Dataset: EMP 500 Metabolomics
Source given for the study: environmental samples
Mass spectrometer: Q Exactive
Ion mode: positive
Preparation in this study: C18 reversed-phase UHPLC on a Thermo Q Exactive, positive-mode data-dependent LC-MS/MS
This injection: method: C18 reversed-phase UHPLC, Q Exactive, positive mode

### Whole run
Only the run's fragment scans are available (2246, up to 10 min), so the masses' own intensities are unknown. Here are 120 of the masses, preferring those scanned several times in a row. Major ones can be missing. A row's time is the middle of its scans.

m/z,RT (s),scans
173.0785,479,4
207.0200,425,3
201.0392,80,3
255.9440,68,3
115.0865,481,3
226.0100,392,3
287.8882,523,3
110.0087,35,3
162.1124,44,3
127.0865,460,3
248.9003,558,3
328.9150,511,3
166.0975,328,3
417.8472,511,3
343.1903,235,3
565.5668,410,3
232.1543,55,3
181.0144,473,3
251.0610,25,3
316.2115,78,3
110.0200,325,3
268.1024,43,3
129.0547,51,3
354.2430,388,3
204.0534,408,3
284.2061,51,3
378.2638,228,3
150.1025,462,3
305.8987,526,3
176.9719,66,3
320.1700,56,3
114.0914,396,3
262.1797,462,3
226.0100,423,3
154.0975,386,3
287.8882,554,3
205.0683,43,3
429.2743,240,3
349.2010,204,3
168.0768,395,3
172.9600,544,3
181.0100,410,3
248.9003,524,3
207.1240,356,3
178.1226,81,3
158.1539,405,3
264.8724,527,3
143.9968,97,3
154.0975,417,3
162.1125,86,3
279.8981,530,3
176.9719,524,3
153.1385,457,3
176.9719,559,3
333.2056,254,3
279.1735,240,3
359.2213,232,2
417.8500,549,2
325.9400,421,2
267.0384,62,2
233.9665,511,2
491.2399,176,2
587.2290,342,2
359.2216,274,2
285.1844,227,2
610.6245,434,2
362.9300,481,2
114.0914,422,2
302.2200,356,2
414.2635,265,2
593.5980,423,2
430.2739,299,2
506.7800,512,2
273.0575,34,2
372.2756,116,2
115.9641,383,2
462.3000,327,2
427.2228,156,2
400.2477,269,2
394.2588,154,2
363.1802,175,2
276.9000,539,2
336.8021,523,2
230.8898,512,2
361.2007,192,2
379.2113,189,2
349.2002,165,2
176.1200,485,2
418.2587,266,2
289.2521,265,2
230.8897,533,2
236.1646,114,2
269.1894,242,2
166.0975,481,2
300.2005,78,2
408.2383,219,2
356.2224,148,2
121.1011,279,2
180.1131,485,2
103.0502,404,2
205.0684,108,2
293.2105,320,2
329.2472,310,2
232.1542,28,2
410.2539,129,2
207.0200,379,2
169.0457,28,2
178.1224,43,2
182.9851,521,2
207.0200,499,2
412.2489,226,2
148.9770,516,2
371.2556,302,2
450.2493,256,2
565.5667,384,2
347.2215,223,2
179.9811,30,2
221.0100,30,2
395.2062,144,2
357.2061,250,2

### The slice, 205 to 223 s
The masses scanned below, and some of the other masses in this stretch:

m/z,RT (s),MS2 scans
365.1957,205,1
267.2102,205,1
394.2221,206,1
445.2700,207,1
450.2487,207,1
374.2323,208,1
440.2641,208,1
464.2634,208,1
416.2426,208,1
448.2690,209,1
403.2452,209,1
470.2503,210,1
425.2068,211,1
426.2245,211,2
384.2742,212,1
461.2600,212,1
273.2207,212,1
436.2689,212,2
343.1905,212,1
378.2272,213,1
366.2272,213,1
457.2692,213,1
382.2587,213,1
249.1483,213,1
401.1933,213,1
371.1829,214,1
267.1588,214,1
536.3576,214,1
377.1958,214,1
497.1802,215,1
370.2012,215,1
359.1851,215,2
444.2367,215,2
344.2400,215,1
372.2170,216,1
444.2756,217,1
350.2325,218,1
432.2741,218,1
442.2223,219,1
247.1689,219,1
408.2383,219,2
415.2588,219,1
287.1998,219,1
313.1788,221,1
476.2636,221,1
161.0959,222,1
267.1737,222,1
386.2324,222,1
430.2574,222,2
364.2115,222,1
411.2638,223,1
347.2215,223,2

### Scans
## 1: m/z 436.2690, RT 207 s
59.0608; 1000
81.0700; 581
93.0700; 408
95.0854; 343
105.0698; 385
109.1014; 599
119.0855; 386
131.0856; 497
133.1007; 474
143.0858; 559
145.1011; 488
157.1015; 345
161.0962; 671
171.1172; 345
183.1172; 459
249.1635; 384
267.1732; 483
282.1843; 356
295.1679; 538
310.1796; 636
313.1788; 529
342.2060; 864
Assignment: The ion is C24H38NO6+. Class: Prenol lipids.
Peak assignments: 342.2060 = C21H28NO3+; 183.1172 = C14H15+; 171.1172 = C13H15+; 161.0962 = C11H13O+; 157.1015 = C12H13+; 143.0858 = C11H11+; 133.1007 = C10H13+; 119.0855 = C9H11+; 109.1014 = C8H13+; 105.0698 = C8H9+; 95.0854 = C7H11+; 93.0700 = C7H9+; 81.0700 = C6H9+

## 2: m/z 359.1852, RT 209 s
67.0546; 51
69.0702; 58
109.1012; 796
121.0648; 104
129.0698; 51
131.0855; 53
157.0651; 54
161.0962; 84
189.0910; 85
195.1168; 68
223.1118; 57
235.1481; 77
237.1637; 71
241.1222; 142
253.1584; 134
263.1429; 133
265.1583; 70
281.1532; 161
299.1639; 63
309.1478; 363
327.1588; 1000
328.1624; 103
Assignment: Likely formula C21H26O5 ([M+H]+, ion C21H27O5+).
Peak assignments: 327.1588 = C20H23O4+; 309.1478 = C20H21O3+; 299.1639 = C19H23O3+; 281.1532 = C19H21O2+; 265.1583 = C19H21O+; 263.1429 = C19H19O+; 253.1584 = C18H21O+; 241.1222 = C16H17O2+; 237.1637 = C18H21+; 235.1481 = C18H19+; 223.1118 = C16H15O+; 195.1168 = C15H15+; 189.0910 = C12H13O2+; 161.0962 = C11H13O+; 157.0651 = C11H9O+; 129.0698 = C10H9+; 121.0648 = C8H9O+; 109.1012 = C8H13+; 69.0702 = C5H9+; 67.0546 = C5H7+

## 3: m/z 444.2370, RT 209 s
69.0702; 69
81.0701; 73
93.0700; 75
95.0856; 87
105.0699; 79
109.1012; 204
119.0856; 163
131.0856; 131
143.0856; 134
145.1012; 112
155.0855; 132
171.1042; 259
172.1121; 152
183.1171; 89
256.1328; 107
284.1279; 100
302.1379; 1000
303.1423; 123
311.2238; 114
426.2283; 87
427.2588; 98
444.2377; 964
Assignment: The ion is C25H34NO6+.
Peak assignments: 444.2377 = C25H34NO6+ (precursor); 426.2283 = C25H32NO5+; 311.2238 = C21H29NO+•; 302.1379 = C17H20NO4+; 284.1279 = C17H18NO3+; 256.1328 = C16H18NO2+; 183.1171 = C14H15+; 172.1121 = C12H14N+; 171.1042 = C12H13N+•; 155.0855 = C12H11+; 143.0856 = C11H11+; 119.0856 = C9H11+; 109.1012 = C8H13+; 105.0699 = C8H9+; 95.0856 = C7H11+; 93.0700 = C7H9+; 81.0701 = C6H9+; 69.0702 = C5H9+

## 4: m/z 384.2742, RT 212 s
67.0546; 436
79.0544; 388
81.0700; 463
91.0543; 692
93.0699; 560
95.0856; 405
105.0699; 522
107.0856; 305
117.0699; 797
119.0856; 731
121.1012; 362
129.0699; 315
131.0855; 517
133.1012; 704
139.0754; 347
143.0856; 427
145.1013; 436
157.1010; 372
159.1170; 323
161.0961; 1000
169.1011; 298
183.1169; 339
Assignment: The ion is C21H38NO5+.
Peak assignments: 183.1169 = C14H15+; 169.1011 = C13H13+; 161.0961 = C11H13O+; 159.1170 = C12H15+; 157.1010 = C12H13+; 143.0856 = C11H11+; 139.0754 = C8H11O2+; 133.1012 = C10H13+; 129.0699 = C10H9+; 121.1012 = C9H13+; 119.0856 = C9H11+; 117.0699 = C9H9+; 107.0856 = C8H11+; 105.0699 = C8H9+; 95.0856 = C7H11+; 93.0699 = C7H9+; 91.0543 = C7H7+; 81.0700 = C6H9+; 79.0544 = C6H7+; 67.0546 = C5H7+

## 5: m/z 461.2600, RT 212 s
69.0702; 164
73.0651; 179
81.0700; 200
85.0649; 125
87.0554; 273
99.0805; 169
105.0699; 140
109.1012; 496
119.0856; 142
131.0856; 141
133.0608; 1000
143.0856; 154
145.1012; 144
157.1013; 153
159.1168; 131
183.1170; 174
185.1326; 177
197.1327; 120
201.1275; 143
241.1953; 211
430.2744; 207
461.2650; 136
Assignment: By mass alone: 159.1168 C12H15+, 157.1013 C12H13+, 143.0856 C11H11+, 119.0856 C9H11+, 109.1012 C8H13+, 105.0699 C8H9+, 99.0805 C6H11O+, 87.0554 C3H7N2O+, 85.0649 C5H9O+, 81.0700 C6H9+, 73.0651 C4H9O+, 69.0702 C5H9+. Candidate ion formulas, none certain: C20H37N4O8+, score 0.19. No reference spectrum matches.

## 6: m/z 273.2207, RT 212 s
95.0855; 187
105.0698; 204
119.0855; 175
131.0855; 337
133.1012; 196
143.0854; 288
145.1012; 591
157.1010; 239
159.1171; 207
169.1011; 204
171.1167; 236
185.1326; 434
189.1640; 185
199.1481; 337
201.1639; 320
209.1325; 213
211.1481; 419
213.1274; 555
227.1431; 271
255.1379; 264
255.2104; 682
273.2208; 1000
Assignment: The ion is C19H29O+.
Candidates, with the chance of each: Androsterone, CC12CCC3C(CCC4CC(O)CCC43C)C1CCC2=O as [M+H-H2O]+, p=17%; 2-Androstenone, CC12CCC3C(CCC4CC=CCC43C)C1CCC2=O as [M+H]+, p=3%; not listed, p=80%
Peak assignments: 273.2208 = C19H29O+ (precursor); 255.2104 = C19H27+; 211.1481 = C16H19+; 201.1639 = C15H21+; 199.1481 = C15H19+; 189.1640 = C14H21+; 185.1326 = C14H17+; 171.1167 = C13H15+; 159.1171 = C12H15+; 157.1010 = C12H13+; 143.0854 = C11H11+; 133.1012 = C10H13+; 119.0855 = C9H11+; 105.0698 = C8H9+; 95.0855 = C7H11+

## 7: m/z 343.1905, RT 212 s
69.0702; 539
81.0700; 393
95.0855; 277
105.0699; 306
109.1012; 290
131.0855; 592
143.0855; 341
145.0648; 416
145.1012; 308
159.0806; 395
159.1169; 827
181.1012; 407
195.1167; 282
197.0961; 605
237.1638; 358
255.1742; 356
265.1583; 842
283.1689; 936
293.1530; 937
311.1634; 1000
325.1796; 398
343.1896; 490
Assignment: The ion is C21H27O4+.
Peak assignments: 343.1896 = C21H27O4+ (precursor); 325.1796 = C21H25O3+; 311.1634 = C20H23O3+; 293.1530 = C20H21O2+; 283.1689 = C19H23O2+; 265.1583 = C19H21O+; 255.1742 = C18H23O+; 237.1638 = C18H21+; 197.0961 = C14H13O+; 195.1167 = C15H15+; 181.1012 = C14H13+; 159.1169 = C12H15+; 159.0806 = C11H11O+; 145.0648 = C10H9O+; 143.0855 = C11H11+; 109.1012 = C8H13+; 105.0699 = C8H9+; 95.0855 = C7H11+; 81.0700 = C6H9+; 69.0702 = C5H9+

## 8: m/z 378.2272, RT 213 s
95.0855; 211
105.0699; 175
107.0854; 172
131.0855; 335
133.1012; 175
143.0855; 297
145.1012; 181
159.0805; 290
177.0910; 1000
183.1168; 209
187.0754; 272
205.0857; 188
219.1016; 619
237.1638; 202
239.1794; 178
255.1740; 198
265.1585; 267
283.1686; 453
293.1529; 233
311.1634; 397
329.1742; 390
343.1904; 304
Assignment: Likely formula C21H28O5 ([M+NH4]+, ion C21H32NO5+).
Peak assignments: 343.1904 = C21H27O4+; 329.1742 = C20H25O4+; 311.1634 = C20H23O3+; 293.1529 = C20H21O2+; 283.1686 = C19H23O2+; 265.1585 = C19H21O+; 255.1740 = C18H23O+; 239.1794 = C18H23+; 237.1638 = C18H21+; 219.1016 = C13H15O3+; 205.0857 = C12H13O3+; 187.0754 = C12H11O2+; 183.1168 = C14H15+; 177.0910 = C11H13O2+; 159.0805 = C11H11O+; 143.0855 = C11H11+; 133.1012 = C10H13+; 107.0854 = C8H11+; 105.0699 = C8H9+; 95.0855 = C7H11+

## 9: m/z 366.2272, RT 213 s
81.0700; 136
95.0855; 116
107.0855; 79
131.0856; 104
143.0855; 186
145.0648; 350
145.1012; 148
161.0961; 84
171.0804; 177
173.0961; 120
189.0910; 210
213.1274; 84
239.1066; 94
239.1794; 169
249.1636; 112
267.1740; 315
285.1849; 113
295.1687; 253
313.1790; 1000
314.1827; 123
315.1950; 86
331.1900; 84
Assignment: Likely formula C20H28O5 ([M+NH4]+, ion C20H32NO5+).
Peak assignments: 331.1900 = C20H27O4+; 313.1790 = C20H25O3+; 295.1687 = C20H23O2+; 285.1849 = C19H25O2+; 267.1740 = C19H23O+; 249.1636 = C19H21+; 239.1794 = C18H23+; 189.0910 = C12H13O2+; 173.0961 = C12H13O+; 171.0804 = C12H11O+; 161.0961 = C11H13O+; 145.0648 = C10H9O+; 143.0855 = C11H11+; 107.0855 = C8H11+; 95.0855 = C7H11+; 81.0700 = C6H9+

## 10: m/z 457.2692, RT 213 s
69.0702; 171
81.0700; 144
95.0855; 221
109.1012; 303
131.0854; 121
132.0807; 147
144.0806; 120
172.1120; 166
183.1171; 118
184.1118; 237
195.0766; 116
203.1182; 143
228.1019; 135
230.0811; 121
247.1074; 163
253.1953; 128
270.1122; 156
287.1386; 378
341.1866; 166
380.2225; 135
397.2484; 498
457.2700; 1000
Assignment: Ion formula probably C26H37N2O5+.
Peak assignments: 457.2700 = C26H37N2O5+ (precursor); 397.2484 = C24H33N2O3+; 380.2225 = C24H30NO3+; 341.1866 = C20H25N2O3+; 287.1386 = C16H19N2O3+; 270.1122 = C16H16NO3+; 253.1953 = C19H25+; 247.1074 = C13H15N2O3+; 230.0811 = C13H12NO3+; 228.1019 = C14H14NO2+; 203.1182 = C12H15N2O+; 195.0766 = C9H11N2O3+; 184.1118 = C13H14N+; 183.1171 = C14H15+; 172.1120 = C12H14N+; 144.0806 = C10H10N+; 132.0807 = C9H10N+; 109.1012 = C8H13+; 95.0855 = C7H11+; 81.0700 = C6H9+; 69.0702 = C5H9+

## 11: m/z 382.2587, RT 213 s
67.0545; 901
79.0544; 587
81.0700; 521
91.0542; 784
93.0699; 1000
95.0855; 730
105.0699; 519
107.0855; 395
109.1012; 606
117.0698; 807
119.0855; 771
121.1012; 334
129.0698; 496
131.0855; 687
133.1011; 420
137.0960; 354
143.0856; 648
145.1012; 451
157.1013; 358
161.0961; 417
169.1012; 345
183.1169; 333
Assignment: The ion is C21H36NO5+.
Peak assignments: 183.1169 = C14H15+; 169.1012 = C13H13+; 161.0961 = C11H13O+; 157.1013 = C12H13+; 143.0856 = C11H11+; 137.0960 = C9H13O+; 133.1011 = C10H13+; 129.0698 = C10H9+; 121.1012 = C9H13+; 119.0855 = C9H11+; 117.0698 = C9H9+; 109.1012 = C8H13+; 107.0855 = C8H11+; 105.0699 = C8H9+; 95.0855 = C7H11+; 93.0699 = C7H9+; 91.0542 = C7H7+; 81.0700 = C6H9+; 79.0544 = C6H7+; 67.0545 = C5H7+

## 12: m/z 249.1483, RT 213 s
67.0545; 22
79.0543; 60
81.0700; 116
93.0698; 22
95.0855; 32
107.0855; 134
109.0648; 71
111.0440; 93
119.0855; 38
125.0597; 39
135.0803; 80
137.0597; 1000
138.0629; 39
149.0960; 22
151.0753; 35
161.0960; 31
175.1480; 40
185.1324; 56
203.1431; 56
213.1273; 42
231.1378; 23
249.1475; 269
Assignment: The ion is C15H21O3+.
Peak assignments: 249.1475 = C15H21O3+ (precursor); 213.1273 = C15H17O+; 203.1431 = C14H19O+; 185.1324 = C14H17+; 137.0597 = C8H9O2+; 135.0803 = C9H11O+; 111.0440 = C6H7O2+; 109.0648 = C7H9O+; 107.0855 = C8H11+; 81.0700 = C6H9+; 79.0543 = C6H7+

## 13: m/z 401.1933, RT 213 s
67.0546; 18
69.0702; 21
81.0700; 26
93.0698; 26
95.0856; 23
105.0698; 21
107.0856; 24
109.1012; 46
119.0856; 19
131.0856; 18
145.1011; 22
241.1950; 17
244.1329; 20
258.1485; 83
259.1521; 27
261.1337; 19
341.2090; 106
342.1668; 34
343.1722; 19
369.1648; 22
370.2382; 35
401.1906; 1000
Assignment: By mass alone: 119.0856 C9H11+, 109.1012 C8H13+, 107.0856 C8H11+, 105.0698 C8H9+, 95.0856 C7H11+, 93.0698 C7H9+, 81.0700 C6H9+, 69.0702 C5H9+, 67.0546 C5H7+. No confident formula. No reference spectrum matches.

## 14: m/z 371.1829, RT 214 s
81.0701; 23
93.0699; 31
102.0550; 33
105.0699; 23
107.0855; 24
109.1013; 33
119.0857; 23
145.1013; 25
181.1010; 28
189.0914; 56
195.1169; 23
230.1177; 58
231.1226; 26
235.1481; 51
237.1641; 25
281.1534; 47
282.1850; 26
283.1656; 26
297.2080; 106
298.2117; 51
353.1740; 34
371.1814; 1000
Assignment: Comes out with scan 9, and the two masses fit one molecule, C20H28O5, as [M+NH4]+ there and [M+Na]+ here. That would make the ion C20H28NaO5+.
Peak assignments: 371.1814 = C20H28NaO5+ (precursor); 353.1740 = C20H26NaO4+; 283.1656 = C17H24NaO2+; 281.1534 = C19H21O2+; 237.1641 = C18H21+; 235.1481 = C18H19+; 195.1169 = C15H15+; 189.0914 = C12H13O2+; 181.1010 = C14H13+; 119.0857 = C9H11+; 109.1013 = C8H13+; 107.0855 = C8H11+; 105.0699 = C8H9+; 93.0699 = C7H9+; 81.0701 = C6H9+

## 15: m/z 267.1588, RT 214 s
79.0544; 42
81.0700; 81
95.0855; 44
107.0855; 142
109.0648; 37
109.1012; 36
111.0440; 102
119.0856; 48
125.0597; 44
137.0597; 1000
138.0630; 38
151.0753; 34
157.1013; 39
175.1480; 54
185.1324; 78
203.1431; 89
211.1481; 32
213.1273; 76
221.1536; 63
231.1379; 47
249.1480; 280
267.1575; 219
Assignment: The ion is C15H23O4+.
Peak assignments: 267.1575 = C15H23O4+ (precursor); 249.1480 = C15H21O3+; 231.1379 = C15H19O2+; 221.1536 = C14H21O2+; 213.1273 = C15H17O+; 203.1431 = C14H19O+; 185.1324 = C14H17+; 175.1480 = C13H19+; 137.0597 = C8H9O2+; 125.0597 = C7H9O2+; 119.0856 = C9H11+; 111.0440 = C6H7O2+; 107.0855 = C8H11+; 95.0855 = C7H11+; 81.0700 = C6H9+; 79.0544 = C6H7+

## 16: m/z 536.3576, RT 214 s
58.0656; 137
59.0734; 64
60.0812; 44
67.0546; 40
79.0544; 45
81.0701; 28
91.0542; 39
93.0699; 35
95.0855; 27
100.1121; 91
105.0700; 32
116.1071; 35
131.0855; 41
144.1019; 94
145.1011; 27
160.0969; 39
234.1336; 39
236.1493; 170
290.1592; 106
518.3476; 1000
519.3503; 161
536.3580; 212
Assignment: Ion formula probably C30H50NO7+.
Peak assignments: 536.3580 = C30H50NO7+ (precursor); 518.3476 = C30H48NO6+; 290.1592 = C13H24NO6+; 236.1493 = C10H22NO5+; 144.1019 = C7H14NO2+; 100.1121 = C6H14N+; 79.0544 = C6H7+; 60.0812 = C3H10N+; 58.0656 = C3H8N+

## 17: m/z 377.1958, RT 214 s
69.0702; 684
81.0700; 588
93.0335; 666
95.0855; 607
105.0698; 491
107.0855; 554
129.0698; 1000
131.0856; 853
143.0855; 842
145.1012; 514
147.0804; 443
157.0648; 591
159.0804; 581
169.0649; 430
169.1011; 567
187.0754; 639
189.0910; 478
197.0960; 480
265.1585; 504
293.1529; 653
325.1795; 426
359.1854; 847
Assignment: The ion is C21H29O6+.
Peak assignments: 359.1854 = C21H27O5+; 293.1529 = C20H21O2+; 265.1585 = C19H21O+; 197.0960 = C14H13O+; 189.0910 = C12H13O2+; 187.0754 = C12H11O2+; 169.1011 = C13H13+; 169.0649 = C12H9O+; 159.0804 = C11H11O+; 157.0648 = C11H9O+; 147.0804 = C10H11O+; 143.0855 = C11H11+; 129.0698 = C10H9+; 107.0855 = C8H11+; 105.0698 = C8H9+; 95.0855 = C7H11+; 93.0335 = C6H5O+; 81.0700 = C6H9+; 69.0702 = C5H9+

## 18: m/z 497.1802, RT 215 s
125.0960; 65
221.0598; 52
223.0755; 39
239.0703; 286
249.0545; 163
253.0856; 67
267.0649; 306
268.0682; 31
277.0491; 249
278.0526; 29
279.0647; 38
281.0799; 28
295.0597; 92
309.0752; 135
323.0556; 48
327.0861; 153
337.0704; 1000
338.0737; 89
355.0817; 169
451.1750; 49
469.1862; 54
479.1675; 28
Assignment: Ion formula probably C27H29O9+.
Peak assignments: 469.1862 = C26H29O8+; 451.1750 = C26H27O7+; 355.0817 = C19H15O7+; 337.0704 = C19H13O6+; 327.0861 = C18H15O6+; 323.0556 = C18H11O6+; 309.0752 = C18H13O5+; 295.0597 = C17H11O5+; 277.0491 = C17H9O4+; 267.0649 = C16H11O4+; 253.0856 = C16H13O3+; 249.0545 = C16H9O3+; 239.0703 = C15H11O3+; 221.0598 = C15H9O2+; 125.0960 = C8H13O+

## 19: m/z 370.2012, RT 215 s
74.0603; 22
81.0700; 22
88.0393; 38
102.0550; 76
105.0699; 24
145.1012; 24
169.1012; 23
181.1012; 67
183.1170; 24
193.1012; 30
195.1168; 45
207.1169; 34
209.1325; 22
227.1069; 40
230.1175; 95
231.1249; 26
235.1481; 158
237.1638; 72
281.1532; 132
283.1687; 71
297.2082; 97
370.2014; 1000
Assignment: Ion formula probably C22H28NO4+.
Peak assignments: 370.2014 = C22H28NO4+ (precursor); 297.2082 = C20H27NO+•; 283.1687 = C19H23O2+; 281.1532 = C19H21O2+; 237.1638 = C18H21+; 235.1481 = C18H19+; 231.1249 = C14H17NO2+•; 230.1175 = C14H16NO2+; 227.1069 = C15H15O2+; 209.1325 = C16H17+; 207.1169 = C16H15+; 195.1168 = C15H15+; 193.1012 = C15H13+; 183.1170 = C14H15+; 181.1012 = C14H13+; 169.1012 = C13H13+; 105.0699 = C8H9+; 102.0550 = C4H8NO2+; 88.0393 = C3H6NO2+; 81.0700 = C6H9+; 74.0603 = C3H8NO+

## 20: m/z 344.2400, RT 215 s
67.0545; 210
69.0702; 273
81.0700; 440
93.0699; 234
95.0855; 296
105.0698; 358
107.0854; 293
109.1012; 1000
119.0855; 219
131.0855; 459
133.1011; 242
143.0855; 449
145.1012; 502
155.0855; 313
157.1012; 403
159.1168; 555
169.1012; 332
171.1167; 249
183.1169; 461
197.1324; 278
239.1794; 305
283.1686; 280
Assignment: Candidate ion formulas, none certain: C22H34NS+, score 0.86. If C22H34NS+: fragments: 239.1794 C18H23+, 197.1324 C15H17+, 183.1169 C14H15+, 171.1167 C13H15+, 169.1012 C13H13+, 159.1168 C12H15+, 157.1012 C12H13+, 155.0855 C12H11+, 143.0855 C11H11+, 133.1011 C10H13+, 119.0855 C9H11+, 109.1012 C8H13+, 107.0854 C8H11+, 105.0698 C8H9+, 95.0855 C7H11+, 93.0699 C7H9+, 81.0700 C6H9+, 69.0702 C5H9+, 67.0545 C5H7+. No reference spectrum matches.

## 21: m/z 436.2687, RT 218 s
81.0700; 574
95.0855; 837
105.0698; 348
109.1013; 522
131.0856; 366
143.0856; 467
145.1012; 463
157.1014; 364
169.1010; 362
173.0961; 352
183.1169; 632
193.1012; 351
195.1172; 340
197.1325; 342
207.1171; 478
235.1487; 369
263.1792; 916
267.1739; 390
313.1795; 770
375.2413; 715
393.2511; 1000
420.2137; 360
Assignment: Ion formula probably C24H38NO6+.
Peak assignments: 393.2511 = C22H35NO5+•; 375.2413 = C22H33NO4+•; 235.1487 = C18H19+; 207.1171 = C16H15+; 197.1325 = C15H17+; 195.1172 = C15H15+; 193.1012 = C15H13+; 183.1169 = C14H15+; 173.0961 = C12H13O+; 169.1010 = C13H13+; 157.1014 = C12H13+; 143.0856 = C11H11+; 109.1013 = C8H13+; 105.0698 = C8H9+; 95.0855 = C7H11+; 81.0700 = C6H9+

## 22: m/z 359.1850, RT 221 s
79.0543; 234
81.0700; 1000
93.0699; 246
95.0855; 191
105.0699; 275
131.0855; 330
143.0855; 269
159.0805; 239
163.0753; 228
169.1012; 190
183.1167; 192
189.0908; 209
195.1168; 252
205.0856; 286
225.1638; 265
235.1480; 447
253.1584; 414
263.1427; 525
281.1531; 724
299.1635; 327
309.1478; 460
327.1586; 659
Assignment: The ion is C21H27O5+.
Peak assignments: 327.1586 = C20H23O4+; 309.1478 = C20H21O3+; 299.1635 = C19H23O3+; 281.1531 = C19H21O2+; 263.1427 = C19H19O+; 253.1584 = C18H21O+; 235.1480 = C18H19+; 225.1638 = C17H21+; 205.0856 = C12H13O3+; 195.1168 = C15H15+; 189.0908 = C12H13O2+; 183.1167 = C14H15+; 169.1012 = C13H13+; 163.0753 = C10H11O2+; 159.0805 = C11H11O+; 143.0855 = C11H11+; 105.0699 = C8H9+; 95.0855 = C7H11+; 93.0699 = C7H9+; 81.0700 = C6H9+; 79.0543 = C6H7+

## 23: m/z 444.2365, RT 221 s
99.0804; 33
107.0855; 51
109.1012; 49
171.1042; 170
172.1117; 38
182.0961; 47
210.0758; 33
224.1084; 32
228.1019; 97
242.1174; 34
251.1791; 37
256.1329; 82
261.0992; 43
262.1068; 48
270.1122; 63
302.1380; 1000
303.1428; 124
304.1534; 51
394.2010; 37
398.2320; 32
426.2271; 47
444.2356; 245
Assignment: The ion is C25H34NO6+.
Peak assignments: 444.2356 = C25H34NO6+ (precursor); 426.2271 = C25H32NO5+; 304.1534 = C17H22NO4+; 302.1380 = C17H20NO4+; 270.1122 = C16H16NO3+; 262.1068 = C14H16NO4+; 256.1329 = C16H18NO2+; 228.1019 = C14H14NO2+; 182.0961 = C13H12N+; 171.1042 = C12H13N+•; 109.1012 = C8H13+; 107.0855 = C8H11+

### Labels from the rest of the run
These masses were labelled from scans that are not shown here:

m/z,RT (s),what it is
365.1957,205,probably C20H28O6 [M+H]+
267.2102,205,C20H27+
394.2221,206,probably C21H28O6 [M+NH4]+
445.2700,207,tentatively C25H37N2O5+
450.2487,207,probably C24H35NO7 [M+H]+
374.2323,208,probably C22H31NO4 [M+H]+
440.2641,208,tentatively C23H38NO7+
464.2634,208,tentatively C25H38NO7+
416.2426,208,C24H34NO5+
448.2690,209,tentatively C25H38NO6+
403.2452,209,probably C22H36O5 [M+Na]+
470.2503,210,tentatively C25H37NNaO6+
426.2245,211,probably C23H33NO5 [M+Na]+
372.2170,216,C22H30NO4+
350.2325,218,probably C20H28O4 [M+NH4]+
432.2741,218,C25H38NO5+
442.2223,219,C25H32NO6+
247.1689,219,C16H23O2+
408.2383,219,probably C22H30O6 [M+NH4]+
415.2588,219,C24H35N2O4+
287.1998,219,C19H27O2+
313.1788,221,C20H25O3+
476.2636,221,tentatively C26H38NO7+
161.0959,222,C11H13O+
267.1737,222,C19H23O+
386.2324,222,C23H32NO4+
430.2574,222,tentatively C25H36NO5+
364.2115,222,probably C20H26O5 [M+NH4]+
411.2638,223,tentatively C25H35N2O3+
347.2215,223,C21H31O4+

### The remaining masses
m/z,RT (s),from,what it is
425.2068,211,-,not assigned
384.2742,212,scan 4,C21H38NO5+
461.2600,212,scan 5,not assigned
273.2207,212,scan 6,C19H29O+
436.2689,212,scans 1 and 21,C24H38NO6+
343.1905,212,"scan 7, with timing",probably [M+H-H2O]+ of the molecule that gives 378.2272 (C21H28O5)
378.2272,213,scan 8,probably C21H28O5 [M+NH4]+
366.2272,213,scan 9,probably C20H28O5 [M+NH4]+
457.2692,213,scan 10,tentatively C26H37N2O5+
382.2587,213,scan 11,C21H36NO5+
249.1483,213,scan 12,C15H21O3+
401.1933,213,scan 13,not assigned
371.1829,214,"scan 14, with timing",probably [M+Na]+ of the molecule that gives 366.2272 (C20H28O5)
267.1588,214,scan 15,C15H23O4+
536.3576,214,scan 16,tentatively C30H50NO7+
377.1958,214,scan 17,C21H29O6+
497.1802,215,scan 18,tentatively C27H29O9+
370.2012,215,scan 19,tentatively C22H28NO4+
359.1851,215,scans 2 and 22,probably C21H26O5 [M+H]+
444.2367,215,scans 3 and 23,C25H34NO6+
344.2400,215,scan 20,not assigned
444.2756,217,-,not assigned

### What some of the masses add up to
- At 213 s, 2 masses probably come from one molecule, C21H28O5: 378.2272 [M+NH4]+ and 343.1905 [M+H-H2O]+.
- At 213 s, 2 masses probably come from one molecule, C20H28O5: 366.2272 [M+NH4]+ and 371.1829 [M+Na]+.